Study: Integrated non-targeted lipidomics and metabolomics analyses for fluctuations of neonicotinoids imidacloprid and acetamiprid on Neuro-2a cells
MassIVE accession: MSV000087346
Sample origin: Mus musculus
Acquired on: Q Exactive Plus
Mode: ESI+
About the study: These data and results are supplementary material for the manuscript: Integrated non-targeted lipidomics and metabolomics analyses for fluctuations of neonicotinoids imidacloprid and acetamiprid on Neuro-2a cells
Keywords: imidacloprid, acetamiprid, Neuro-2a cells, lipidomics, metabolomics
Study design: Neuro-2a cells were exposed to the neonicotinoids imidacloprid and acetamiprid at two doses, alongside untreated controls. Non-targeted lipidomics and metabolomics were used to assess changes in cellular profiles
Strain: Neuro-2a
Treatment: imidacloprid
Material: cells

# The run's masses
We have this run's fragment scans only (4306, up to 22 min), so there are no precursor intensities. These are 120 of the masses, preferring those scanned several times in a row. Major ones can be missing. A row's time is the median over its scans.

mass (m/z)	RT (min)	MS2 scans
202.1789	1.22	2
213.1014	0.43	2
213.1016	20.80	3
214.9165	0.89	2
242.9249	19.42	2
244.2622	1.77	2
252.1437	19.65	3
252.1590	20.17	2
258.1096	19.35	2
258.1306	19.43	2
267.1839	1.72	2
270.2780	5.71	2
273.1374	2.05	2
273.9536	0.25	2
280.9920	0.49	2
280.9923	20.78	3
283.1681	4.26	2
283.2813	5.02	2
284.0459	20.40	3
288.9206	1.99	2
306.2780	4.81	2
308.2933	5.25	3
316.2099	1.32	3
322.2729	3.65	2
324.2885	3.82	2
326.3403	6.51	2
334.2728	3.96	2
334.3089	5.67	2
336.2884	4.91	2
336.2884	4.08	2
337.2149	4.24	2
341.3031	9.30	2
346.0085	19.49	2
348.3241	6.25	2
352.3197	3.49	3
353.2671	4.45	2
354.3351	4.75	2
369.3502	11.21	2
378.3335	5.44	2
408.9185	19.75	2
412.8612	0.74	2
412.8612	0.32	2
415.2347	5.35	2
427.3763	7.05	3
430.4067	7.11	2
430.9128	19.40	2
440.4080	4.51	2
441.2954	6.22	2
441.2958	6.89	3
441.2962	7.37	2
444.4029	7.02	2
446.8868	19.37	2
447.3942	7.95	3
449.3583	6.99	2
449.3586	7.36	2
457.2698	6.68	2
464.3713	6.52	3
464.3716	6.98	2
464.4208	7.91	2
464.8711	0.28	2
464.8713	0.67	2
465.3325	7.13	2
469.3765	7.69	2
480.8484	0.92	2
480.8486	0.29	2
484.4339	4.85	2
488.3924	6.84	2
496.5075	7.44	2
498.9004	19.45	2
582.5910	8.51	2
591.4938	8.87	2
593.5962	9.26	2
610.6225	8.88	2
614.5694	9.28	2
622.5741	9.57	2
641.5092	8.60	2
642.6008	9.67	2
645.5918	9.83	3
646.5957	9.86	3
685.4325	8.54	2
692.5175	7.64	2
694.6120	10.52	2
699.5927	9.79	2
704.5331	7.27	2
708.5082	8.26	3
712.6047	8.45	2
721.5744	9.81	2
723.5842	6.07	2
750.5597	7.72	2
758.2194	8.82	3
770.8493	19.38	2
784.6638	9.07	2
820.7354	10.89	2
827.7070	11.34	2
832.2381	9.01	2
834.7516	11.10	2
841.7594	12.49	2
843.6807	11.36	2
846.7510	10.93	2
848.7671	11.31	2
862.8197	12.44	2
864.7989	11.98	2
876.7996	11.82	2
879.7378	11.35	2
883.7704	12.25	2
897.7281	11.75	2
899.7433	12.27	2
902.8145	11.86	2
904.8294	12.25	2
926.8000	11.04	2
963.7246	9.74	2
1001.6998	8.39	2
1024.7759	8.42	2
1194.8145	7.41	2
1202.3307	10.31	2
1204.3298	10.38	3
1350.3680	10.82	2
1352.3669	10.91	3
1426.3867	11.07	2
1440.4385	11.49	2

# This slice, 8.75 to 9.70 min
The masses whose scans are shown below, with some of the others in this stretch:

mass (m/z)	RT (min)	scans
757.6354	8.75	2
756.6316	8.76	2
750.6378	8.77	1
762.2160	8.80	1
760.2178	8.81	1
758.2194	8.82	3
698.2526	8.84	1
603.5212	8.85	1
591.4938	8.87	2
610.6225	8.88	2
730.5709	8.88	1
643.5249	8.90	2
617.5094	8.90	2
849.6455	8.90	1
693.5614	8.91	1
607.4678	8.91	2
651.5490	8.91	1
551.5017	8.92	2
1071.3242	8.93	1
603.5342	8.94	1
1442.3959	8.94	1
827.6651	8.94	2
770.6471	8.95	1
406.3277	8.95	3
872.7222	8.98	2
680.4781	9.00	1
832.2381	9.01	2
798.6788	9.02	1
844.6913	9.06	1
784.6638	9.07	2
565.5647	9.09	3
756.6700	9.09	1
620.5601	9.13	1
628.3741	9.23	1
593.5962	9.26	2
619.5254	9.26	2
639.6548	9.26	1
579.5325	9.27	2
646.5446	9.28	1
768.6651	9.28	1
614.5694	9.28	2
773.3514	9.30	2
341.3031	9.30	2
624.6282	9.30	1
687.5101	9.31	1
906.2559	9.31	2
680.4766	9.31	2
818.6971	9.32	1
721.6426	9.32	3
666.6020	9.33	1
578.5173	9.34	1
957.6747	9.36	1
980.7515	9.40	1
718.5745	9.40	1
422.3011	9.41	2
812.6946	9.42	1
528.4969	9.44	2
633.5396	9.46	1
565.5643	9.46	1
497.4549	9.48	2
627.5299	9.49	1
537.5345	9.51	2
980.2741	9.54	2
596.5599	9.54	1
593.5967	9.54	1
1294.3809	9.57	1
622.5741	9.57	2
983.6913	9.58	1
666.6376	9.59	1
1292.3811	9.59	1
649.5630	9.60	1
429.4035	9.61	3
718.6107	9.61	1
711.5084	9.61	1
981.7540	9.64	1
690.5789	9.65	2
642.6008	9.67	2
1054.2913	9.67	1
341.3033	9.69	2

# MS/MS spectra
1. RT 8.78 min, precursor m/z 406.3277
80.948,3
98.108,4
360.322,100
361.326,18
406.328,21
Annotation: Best ion formula, uncertain: C23H45NNaO3+. This scan alone may not settle the call.
Fragment ions:
  m/z 360.322 C22H43NNaO+ (loss of CH2O2)
  m/z 406.328 precursor

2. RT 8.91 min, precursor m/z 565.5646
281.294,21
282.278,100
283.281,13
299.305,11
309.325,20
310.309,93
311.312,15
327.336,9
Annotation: [M+H]+ of C36H72N2O2; probably N-[2-(hexadecanoylamino)ethyl]octadecanamide, CCCCCCCCCCCCCCCCCC(=O)NCCNC(=O)CCCCCCCCCCCCCCC or a near isomer. Class: Fatty Acyls.
Fragment ions:
  m/z 281.294 C18H37N2+
  m/z 282.278 C18H36NO+
  m/z 299.305 C18H39N2O+
  m/z 309.325 C20H41N2+
  m/z 310.309 C20H40NO+
  m/z 327.336 C20H43N2O+

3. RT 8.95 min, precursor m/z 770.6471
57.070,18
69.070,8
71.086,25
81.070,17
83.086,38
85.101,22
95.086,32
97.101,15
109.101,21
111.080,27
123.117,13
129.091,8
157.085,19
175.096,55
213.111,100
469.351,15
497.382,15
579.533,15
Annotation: Fragments with one fitting formula: 109.101 C8H13+, 97.101 C7H13+, 95.086 C7H11+, 85.101 C6H13+, 83.086 C6H11+, 81.070 C6H9+, 71.086 C5H11+, 69.070 C5H9+, 57.070 C4H9+. No confident formula. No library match.

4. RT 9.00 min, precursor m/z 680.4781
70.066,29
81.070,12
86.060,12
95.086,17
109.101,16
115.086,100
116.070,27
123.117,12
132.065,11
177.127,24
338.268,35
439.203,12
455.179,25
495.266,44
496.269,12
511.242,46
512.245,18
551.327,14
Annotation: Best ion formula, uncertain: C42H67NO4P+. Another ion of the same compound would help confirm this.

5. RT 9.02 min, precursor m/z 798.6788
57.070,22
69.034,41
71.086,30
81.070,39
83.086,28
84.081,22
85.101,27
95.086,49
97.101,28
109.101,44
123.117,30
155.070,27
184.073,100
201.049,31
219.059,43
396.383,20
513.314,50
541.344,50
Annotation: Fragments with one fitting formula: 109.101 C8H13+, 97.101 C7H13+, 95.086 C7H11+, 85.101 C6H13+, 84.081 C5H10N+, 83.086 C6H11+, 81.070 C6H9+, 71.086 C5H11+, 69.034 C4H5O+, 57.070 C4H9+. No confident formula. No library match.

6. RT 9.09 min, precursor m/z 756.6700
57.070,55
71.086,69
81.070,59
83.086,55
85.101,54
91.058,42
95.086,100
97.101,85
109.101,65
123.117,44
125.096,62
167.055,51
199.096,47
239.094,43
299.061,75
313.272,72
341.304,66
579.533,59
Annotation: Fragments with one fitting formula: 109.101 C8H13+, 97.101 C7H13+, 95.086 C7H11+, 85.101 C6H13+, 83.086 C6H11+, 81.070 C6H9+, 71.086 C5H11+, 57.070 C4H9+. No confident formula. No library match.

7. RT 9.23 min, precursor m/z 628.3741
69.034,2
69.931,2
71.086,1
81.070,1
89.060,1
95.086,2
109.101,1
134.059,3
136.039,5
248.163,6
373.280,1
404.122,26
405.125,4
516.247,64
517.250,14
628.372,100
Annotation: [M+H]+ of C38H49N3O5: Bemotrizinol, CCCCC(CC)COc1ccc(-c2nc(-c3ccc(OC)cc3)nc(-c3ccc(OCC(CC)CCCC)cc3O)n2)c(O)c1. Class: Phenol ethers.
Fragment ions:
  m/z 134.059 C8H8NO+
  m/z 136.039 C7H6NO2+
  m/z 248.163 C15H22NO2+
  m/z 404.122 C22H18N3O5+
  m/z 516.247 C30H34N3O5+
  m/z 628.372 precursor
Ranked candidates for C38H49N3O5 [M+H]+:
  Bemotrizinol, CCCCC(CC)COc1ccc(-c2nc(-c3ccc(OC)cc3)nc(-c3ccc(OCC(CC)CCCC)cc3O)n2)c(O)c1 (0.91)
  other (0.09)

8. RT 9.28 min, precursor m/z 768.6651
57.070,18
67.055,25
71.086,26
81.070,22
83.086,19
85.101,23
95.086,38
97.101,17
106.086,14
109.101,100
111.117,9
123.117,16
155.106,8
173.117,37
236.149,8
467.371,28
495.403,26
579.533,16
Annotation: [M+H]+ of DGTS 36:0, C46H89NO7 (rule-based lipid annotation).
Fragment ions:
  m/z 57.070 C4H9+
  m/z 67.055 C5H7+
  m/z 71.086 C5H11+
  m/z 81.070 C6H9+
  m/z 83.086 C6H11+
  m/z 85.101 C6H13+
  m/z 95.086 C7H11+
  m/z 97.101 C7H13+
  m/z 106.086 C4H12NO2+
  m/z 109.101 C8H13+
  m/z 111.117 C8H15+
  m/z 155.106 C9H15O2+
  m/z 173.117 C9H17O3+
  m/z 236.149 C10H22NO5+
  m/z 467.371 C28H51O5+
  m/z 495.403 C30H55O5+
  m/z 579.533 C37H71O4+

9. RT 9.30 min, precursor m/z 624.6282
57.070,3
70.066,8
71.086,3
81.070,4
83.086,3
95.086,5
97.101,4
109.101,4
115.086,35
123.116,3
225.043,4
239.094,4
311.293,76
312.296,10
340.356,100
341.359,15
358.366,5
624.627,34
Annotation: Ion formula C40H82NO3+; adduct and structure open.
Fragment ions:
  m/z 95.086 C7H11+
  m/z 311.293 C20H39O2+
  m/z 340.356 C22H46NO+
  m/z 358.366 C22H48NO2+
  m/z 624.627 precursor

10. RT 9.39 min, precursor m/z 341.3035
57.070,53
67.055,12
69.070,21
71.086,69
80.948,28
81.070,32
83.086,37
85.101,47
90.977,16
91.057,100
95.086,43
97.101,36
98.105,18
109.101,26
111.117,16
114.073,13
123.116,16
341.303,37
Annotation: Ion formula C21H41O3+; adduct and structure open. Class: Glycerolipids.
Fragment ions:
  m/z 57.070 C4H9+
  m/z 67.055 C5H7+
  m/z 69.070 C5H9+
  m/z 71.086 C5H11+
  m/z 81.070 C6H9+
  m/z 83.086 C6H11+
  m/z 85.101 C6H13+
  m/z 95.086 C7H11+
  m/z 97.101 C7H13+
  m/z 109.101 C8H13+
  m/z 111.117 C8H15+
  m/z 341.303 precursor

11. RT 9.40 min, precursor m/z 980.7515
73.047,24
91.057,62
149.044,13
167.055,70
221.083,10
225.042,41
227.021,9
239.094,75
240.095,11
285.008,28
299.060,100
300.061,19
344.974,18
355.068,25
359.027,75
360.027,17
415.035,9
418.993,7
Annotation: Reads as siloxane background ion.

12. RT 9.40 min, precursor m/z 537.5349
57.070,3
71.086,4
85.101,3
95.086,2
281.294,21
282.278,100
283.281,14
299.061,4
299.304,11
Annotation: Tentatively N-[2-(hexadecanoylamino)ethyl]hexadecanamide, CCCCCCCCCCCCCCCC(=O)NCCNC(=O)CCCCCCCCCCCCCCC or a related isomer (C34H68N2O2, [M+H]+). Class: Fatty Acyls.
Fragment ions:
  m/z 71.086 C5H11+
  m/z 281.294 C18H37N2+
  m/z 282.278 C18H36NO+
  m/z 299.304 C18H39N2O+

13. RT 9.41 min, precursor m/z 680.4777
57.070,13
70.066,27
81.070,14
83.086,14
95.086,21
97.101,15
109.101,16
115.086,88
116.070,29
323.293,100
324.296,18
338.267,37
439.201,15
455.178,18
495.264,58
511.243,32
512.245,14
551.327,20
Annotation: Best ion formula, uncertain: C42H67NO4P+. Another ion of the same compound would help confirm this.

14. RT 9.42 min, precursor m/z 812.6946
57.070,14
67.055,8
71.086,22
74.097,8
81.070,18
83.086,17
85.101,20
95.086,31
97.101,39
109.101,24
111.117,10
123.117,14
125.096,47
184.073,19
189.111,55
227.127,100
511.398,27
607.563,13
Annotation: Best ion formula, uncertain: C48H94NO8+.
Fragment ions:
  m/z 57.070 C4H9+
  m/z 67.055 C5H7+
  m/z 71.086 C5H11+
  m/z 81.070 C6H9+
  m/z 83.086 C6H11+
  m/z 85.101 C6H13+
  m/z 95.086 C7H11+
  m/z 97.101 C7H13+
  m/z 109.101 C8H13+
  m/z 111.117 C8H15+
  m/z 125.096 C8H13O+
  m/z 189.111 C9H17O4+
  m/z 227.127 C12H19O4+
  m/z 511.398 C30H55O6+
  m/z 607.563 C39H75O4+

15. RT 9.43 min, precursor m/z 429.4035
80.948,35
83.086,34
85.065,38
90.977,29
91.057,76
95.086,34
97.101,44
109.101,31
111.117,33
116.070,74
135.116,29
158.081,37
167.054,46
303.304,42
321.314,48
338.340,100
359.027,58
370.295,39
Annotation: Mass differences fit C3H9NO2 to 338.340. Fragments with one fitting formula: 135.116 C10H15+, 116.070 C5H10NO2+, 111.117 C8H15+, 109.101 C8H13+, 97.101 C7H13+, 95.086 C7H11+, 85.065 C5H9O+, 83.086 C6H11+. No confident formula. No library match.

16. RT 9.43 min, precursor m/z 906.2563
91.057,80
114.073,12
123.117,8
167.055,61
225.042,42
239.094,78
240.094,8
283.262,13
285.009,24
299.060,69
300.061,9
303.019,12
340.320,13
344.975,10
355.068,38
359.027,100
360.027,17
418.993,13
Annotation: Reads as siloxane background ion.

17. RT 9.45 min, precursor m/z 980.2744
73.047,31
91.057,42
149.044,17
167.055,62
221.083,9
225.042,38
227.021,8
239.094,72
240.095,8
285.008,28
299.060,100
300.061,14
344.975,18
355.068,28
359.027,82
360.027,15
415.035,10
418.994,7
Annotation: Reads as siloxane background ion.

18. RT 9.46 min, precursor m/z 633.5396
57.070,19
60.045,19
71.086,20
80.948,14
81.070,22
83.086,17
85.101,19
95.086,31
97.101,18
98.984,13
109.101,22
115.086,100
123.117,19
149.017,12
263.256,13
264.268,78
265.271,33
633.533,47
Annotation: Fragments with one fitting formula: 115.086 C5H11N2O+, 109.101 C8H13+, 97.101 C7H13+, 95.086 C7H11+, 85.101 C6H13+, 83.086 C6H11+, 81.070 C6H9+, 71.086 C5H11+, 60.045 C2H6NO+, 57.070 C4H9+. No confident formula. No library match.

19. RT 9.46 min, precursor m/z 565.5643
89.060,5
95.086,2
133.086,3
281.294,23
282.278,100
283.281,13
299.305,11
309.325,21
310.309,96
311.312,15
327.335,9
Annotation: [M+H]+ of C36H72N2O2; probably N-[2-(hexadecanoylamino)ethyl]octadecanamide, CCCCCCCCCCCCCCCCCC(=O)NCCNC(=O)CCCCCCCCCCCCCCC or a near isomer. Class: Fatty Acyls.
Fragment ions:
  m/z 281.294 C18H37N2+
  m/z 282.278 C18H36NO+
  m/z 299.305 C18H39N2O+
  m/z 309.325 C20H41N2+
  m/z 310.309 C20H40NO+
  m/z 327.335 C20H43N2O+

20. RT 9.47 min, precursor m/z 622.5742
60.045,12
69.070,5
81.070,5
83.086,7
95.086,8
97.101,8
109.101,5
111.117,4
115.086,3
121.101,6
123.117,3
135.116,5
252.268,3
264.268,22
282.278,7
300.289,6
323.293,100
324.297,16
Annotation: Best ion formula, uncertain: C39H76NO4+.
Fragment ions:
  m/z 69.070 C5H9+
  m/z 81.070 C6H9+
  m/z 83.086 C6H11+
  m/z 95.086 C7H11+
  m/z 97.101 C7H13+
  m/z 109.101 C8H13+
  m/z 111.117 C8H15+
  m/z 135.116 C10H15+
  m/z 264.268 C18H34N+
  m/z 282.278 C18H36NO+
  m/z 300.289 C18H38NO2+
  m/z 323.293 C21H39O2+

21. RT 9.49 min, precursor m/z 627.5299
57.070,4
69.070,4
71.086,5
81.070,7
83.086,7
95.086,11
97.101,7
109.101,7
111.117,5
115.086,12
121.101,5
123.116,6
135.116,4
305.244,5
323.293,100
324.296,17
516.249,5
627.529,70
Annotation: C39H72NaO4+; most likely C39H72O4 as [M+Na]+. No structure assigned. Class: Fatty Acyls.
Fragment ions:
  m/z 69.070 C5H9+
  m/z 71.086 C5H11+
  m/z 81.070 C6H9+
  m/z 83.086 C6H11+
  m/z 95.086 C7H11+
  m/z 97.101 C7H13+
  m/z 109.101 C8H13+
  m/z 111.117 C8H15+
  m/z 135.116 C10H15+
  m/z 305.244 C18H34NaO2+
  m/z 627.529 precursor

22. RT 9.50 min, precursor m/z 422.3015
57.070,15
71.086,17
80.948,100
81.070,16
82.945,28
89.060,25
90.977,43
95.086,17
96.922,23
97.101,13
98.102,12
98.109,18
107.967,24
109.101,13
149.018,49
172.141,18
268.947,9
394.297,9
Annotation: Fragments with one fitting formula: 109.101 C8H13+, 97.101 C7H13+, 95.086 C7H11+, 89.060 C4H9O2+, 81.070 C6H9+, 71.086 C5H11+, 57.070 C4H9+. No confident formula. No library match.

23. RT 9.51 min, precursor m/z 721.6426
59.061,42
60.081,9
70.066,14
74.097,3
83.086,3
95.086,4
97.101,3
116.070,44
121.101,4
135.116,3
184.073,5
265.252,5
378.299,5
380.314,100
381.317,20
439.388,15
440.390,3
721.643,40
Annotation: Fragments with one fitting formula: 116.070 C5H10NO2+, 70.066 C4H8N+, 60.081 C3H10N+, 59.061 C2H7N2+. Ranked ion formulas (unconfirmed): C44H85N2O5+, score 0.31. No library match.

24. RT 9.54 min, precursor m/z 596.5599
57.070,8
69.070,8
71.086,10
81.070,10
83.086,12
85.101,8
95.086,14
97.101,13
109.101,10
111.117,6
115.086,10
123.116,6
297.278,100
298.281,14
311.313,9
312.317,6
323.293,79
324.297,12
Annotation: C37H74NO4+; most likely C37H70O4 as [M+NH4]+. No structure assigned.
Fragment ions:
  m/z 57.070 C4H9+
  m/z 69.070 C5H9+
  m/z 71.086 C5H11+
  m/z 81.070 C6H9+
  m/z 83.086 C6H11+
  m/z 85.101 C6H13+
  m/z 95.086 C7H11+
  m/z 97.101 C7H13+
  m/z 109.101 C8H13+
  m/z 111.117 C8H15+
  m/z 297.278 C19H37O2+
  m/z 323.293 C21H39O2+
Ranked candidates for C37H70O4 [M+NH4]+:
  [(2S)-2-hexadecanoyloxypropyl] (E)-octadec-9-enoate, CCCCCCCCC=CCCCCCCCC(=O)OCC(C)OC(=O)CCCCCCCCCCCCCCC (0.08)
  1-hexadecanoyloxypropan-2-yl (Z)-octadec-9-enoate, CCCCCCCCC=CCCCCCCCC(=O)OC(C)COC(=O)CCCCCCCCCCCCCCC (0.08)
  other (0.84)

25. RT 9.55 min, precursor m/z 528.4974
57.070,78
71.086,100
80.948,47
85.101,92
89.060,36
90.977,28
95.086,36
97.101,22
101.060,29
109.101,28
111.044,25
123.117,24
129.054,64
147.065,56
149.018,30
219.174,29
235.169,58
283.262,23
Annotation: Best ion formula, uncertain: C32H66NO4+. Another ion of the same compound would help confirm this.
Fragment ions:
  m/z 57.070 C4H9+
  m/z 71.086 C5H11+
  m/z 85.101 C6H13+
  m/z 95.086 C7H11+
  m/z 97.101 C7H13+
  m/z 101.060 C5H9O2+
  m/z 109.101 C8H13+
  m/z 111.044 C6H7O2+
  m/z 129.054 C6H9O3+
  m/z 147.065 C6H11O4+
  m/z 219.174 C15H23O+
  m/z 235.169 C15H23O2+
  m/z 283.262 C18H35O2+

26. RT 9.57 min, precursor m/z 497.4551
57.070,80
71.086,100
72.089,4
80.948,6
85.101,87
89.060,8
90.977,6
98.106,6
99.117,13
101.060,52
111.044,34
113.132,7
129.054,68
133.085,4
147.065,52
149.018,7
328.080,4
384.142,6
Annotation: Ranked ion formulas (unconfirmed): C31H61O4+, score 0.89. The first would be C31H60O4 as [M+H]+. Under C31H61O4+: assigned ions: 147.065 C6H11O4+, 129.054 C6H9O3+, 113.132 C8H17+, 111.044 C6H7O2+, 101.060 C5H9O2+, 99.117 C7H15+, 85.101 C6H13+, 71.086 C5H11+, 57.070 C4H9+. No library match.

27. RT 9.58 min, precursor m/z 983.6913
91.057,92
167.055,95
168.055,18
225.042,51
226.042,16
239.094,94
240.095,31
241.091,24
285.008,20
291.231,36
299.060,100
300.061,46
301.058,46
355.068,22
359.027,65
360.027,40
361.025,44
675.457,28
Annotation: Fragments with one fitting formula: 168.055 C10H6N3+. No confident formula. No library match.

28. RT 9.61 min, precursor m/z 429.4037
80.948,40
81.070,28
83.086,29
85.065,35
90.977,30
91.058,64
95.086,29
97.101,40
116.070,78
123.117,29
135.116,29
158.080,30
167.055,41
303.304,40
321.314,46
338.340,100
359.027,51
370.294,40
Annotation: Fragments with one fitting formula: 135.116 C10H15+, 116.070 C5H10NO2+, 97.101 C7H13+, 95.086 C7H11+, 85.065 C5H9O+, 83.086 C6H11+, 81.070 C6H9+. No confident formula. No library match.

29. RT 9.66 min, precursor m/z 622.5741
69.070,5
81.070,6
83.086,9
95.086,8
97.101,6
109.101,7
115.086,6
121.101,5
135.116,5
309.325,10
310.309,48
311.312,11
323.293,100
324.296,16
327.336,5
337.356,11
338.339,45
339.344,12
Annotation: Appears at about the same time as scan 21, and the two masses fit one molecule, C39H72O4, as [M+Na]+ there and [M+NH4]+ here. The ion is then C39H76NO4+.
Fragment ions:
  m/z 69.070 C5H9+
  m/z 81.070 C6H9+
  m/z 83.086 C6H11+
  m/z 95.086 C7H11+
  m/z 97.101 C7H13+
  m/z 109.101 C8H13+
  m/z 135.116 C10H15+
  m/z 310.309 C20H40NO+
  m/z 323.293 C21H39O2+

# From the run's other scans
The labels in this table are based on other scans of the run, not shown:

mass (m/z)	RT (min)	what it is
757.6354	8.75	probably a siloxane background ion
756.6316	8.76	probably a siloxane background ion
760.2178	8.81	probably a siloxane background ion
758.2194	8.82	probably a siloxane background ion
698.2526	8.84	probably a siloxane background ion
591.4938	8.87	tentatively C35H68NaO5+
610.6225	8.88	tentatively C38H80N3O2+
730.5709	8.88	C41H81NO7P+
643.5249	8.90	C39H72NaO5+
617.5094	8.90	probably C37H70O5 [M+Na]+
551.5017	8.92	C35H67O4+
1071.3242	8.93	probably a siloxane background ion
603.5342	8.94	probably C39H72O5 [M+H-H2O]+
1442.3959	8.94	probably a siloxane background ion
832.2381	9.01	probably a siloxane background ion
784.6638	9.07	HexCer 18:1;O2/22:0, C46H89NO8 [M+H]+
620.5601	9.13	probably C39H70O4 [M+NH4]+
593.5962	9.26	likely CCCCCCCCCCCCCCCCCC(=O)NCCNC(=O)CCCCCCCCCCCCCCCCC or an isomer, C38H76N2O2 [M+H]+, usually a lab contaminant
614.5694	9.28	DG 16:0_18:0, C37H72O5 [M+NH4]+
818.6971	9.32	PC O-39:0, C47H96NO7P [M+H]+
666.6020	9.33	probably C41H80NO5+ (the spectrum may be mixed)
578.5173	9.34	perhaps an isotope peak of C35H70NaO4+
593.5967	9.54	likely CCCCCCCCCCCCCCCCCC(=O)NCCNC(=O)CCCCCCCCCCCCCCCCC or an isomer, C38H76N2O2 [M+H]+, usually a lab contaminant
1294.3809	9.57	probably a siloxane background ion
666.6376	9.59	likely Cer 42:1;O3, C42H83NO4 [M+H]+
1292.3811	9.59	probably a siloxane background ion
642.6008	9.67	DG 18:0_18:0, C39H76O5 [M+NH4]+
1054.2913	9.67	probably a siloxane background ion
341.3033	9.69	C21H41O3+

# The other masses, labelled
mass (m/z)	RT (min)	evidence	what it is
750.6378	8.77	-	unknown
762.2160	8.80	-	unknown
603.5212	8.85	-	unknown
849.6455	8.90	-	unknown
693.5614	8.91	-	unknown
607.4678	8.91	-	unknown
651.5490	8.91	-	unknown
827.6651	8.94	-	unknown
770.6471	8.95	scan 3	unknown
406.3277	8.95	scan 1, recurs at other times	tentatively C23H45NNaO3+ (perhaps background, or a peak's tail)
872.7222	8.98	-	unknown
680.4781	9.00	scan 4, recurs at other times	tentatively C42H67NO4P+ (perhaps background, or a peak's tail)
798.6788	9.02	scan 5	unknown
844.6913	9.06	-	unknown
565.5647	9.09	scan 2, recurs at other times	likely N-[2-(hexadecanoylamino)ethyl]octadecanamide or an isomer, C36H72N2O2 [M+H]+, usually a lab contaminant (perhaps background, or a peak's tail)
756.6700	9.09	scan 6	unknown
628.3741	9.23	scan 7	Bemotrizinol, C38H49N3O5 [M+H]+, usually a lab contaminant
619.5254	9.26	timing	probably [M+Na]+ of the molecule that gives 614.5694 (DG 16:0_18:0)
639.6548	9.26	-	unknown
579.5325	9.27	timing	probably [M+H-H2O]+ of the molecule that gives 614.5694 (DG 16:0_18:0)
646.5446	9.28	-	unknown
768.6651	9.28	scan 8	DGTS 36:0, C46H89NO7 [M+H]+
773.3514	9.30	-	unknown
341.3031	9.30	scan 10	C21H41O3+
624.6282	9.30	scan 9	C40H82NO3+
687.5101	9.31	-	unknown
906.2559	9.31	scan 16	probably a siloxane background ion
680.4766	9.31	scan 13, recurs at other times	tentatively C42H67NO4P+ (perhaps background, or a peak's tail)
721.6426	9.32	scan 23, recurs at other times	unknown (perhaps background, or a peak's tail)
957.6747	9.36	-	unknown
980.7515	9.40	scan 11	probably a siloxane background ion
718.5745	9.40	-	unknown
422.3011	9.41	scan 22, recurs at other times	unknown (perhaps background, or a peak's tail)
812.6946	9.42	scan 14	tentatively C48H94NO8+
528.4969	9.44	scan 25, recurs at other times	tentatively C32H66NO4+ (perhaps background, or a peak's tail)
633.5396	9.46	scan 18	unknown
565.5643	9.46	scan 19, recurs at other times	likely N-[2-(hexadecanoylamino)ethyl]octadecanamide or an isomer, C36H72N2O2 [M+H]+, usually a lab contaminant (perhaps background, or a peak's tail)
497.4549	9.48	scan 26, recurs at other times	unknown (perhaps background, or a peak's tail)
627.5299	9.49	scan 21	probably C39H72O4 [M+Na]+
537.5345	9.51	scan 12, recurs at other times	tentatively N-[2-(hexadecanoylamino)ethyl]hexadecanamide or an isomer, C34H68N2O2 [M+H]+, usually a lab contaminant (perhaps background, or a peak's tail)
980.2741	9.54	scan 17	probably a siloxane background ion
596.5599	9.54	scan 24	probably C37H70O4 [M+NH4]+
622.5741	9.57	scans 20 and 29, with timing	probably [M+NH4]+ of the molecule that gives 627.5299 (C39H72O4)
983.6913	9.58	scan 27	unknown
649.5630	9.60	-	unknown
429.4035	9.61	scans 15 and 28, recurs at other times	unknown (perhaps background, or a peak's tail)
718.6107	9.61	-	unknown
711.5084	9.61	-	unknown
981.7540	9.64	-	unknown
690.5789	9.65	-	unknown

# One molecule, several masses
- At 9.28 min, 3 masses probably come from one molecule, DG 16:0_18:0 (C37H72O5): 614.5694 [M+NH4]+, 619.5254 [M+Na]+ and 579.5325 [M+H-H2O]+.
- At 9.49 min, 2 masses probably come from one molecule, C39H72O4: 627.5299 [M+Na]+ and 622.5741 [M+NH4]+.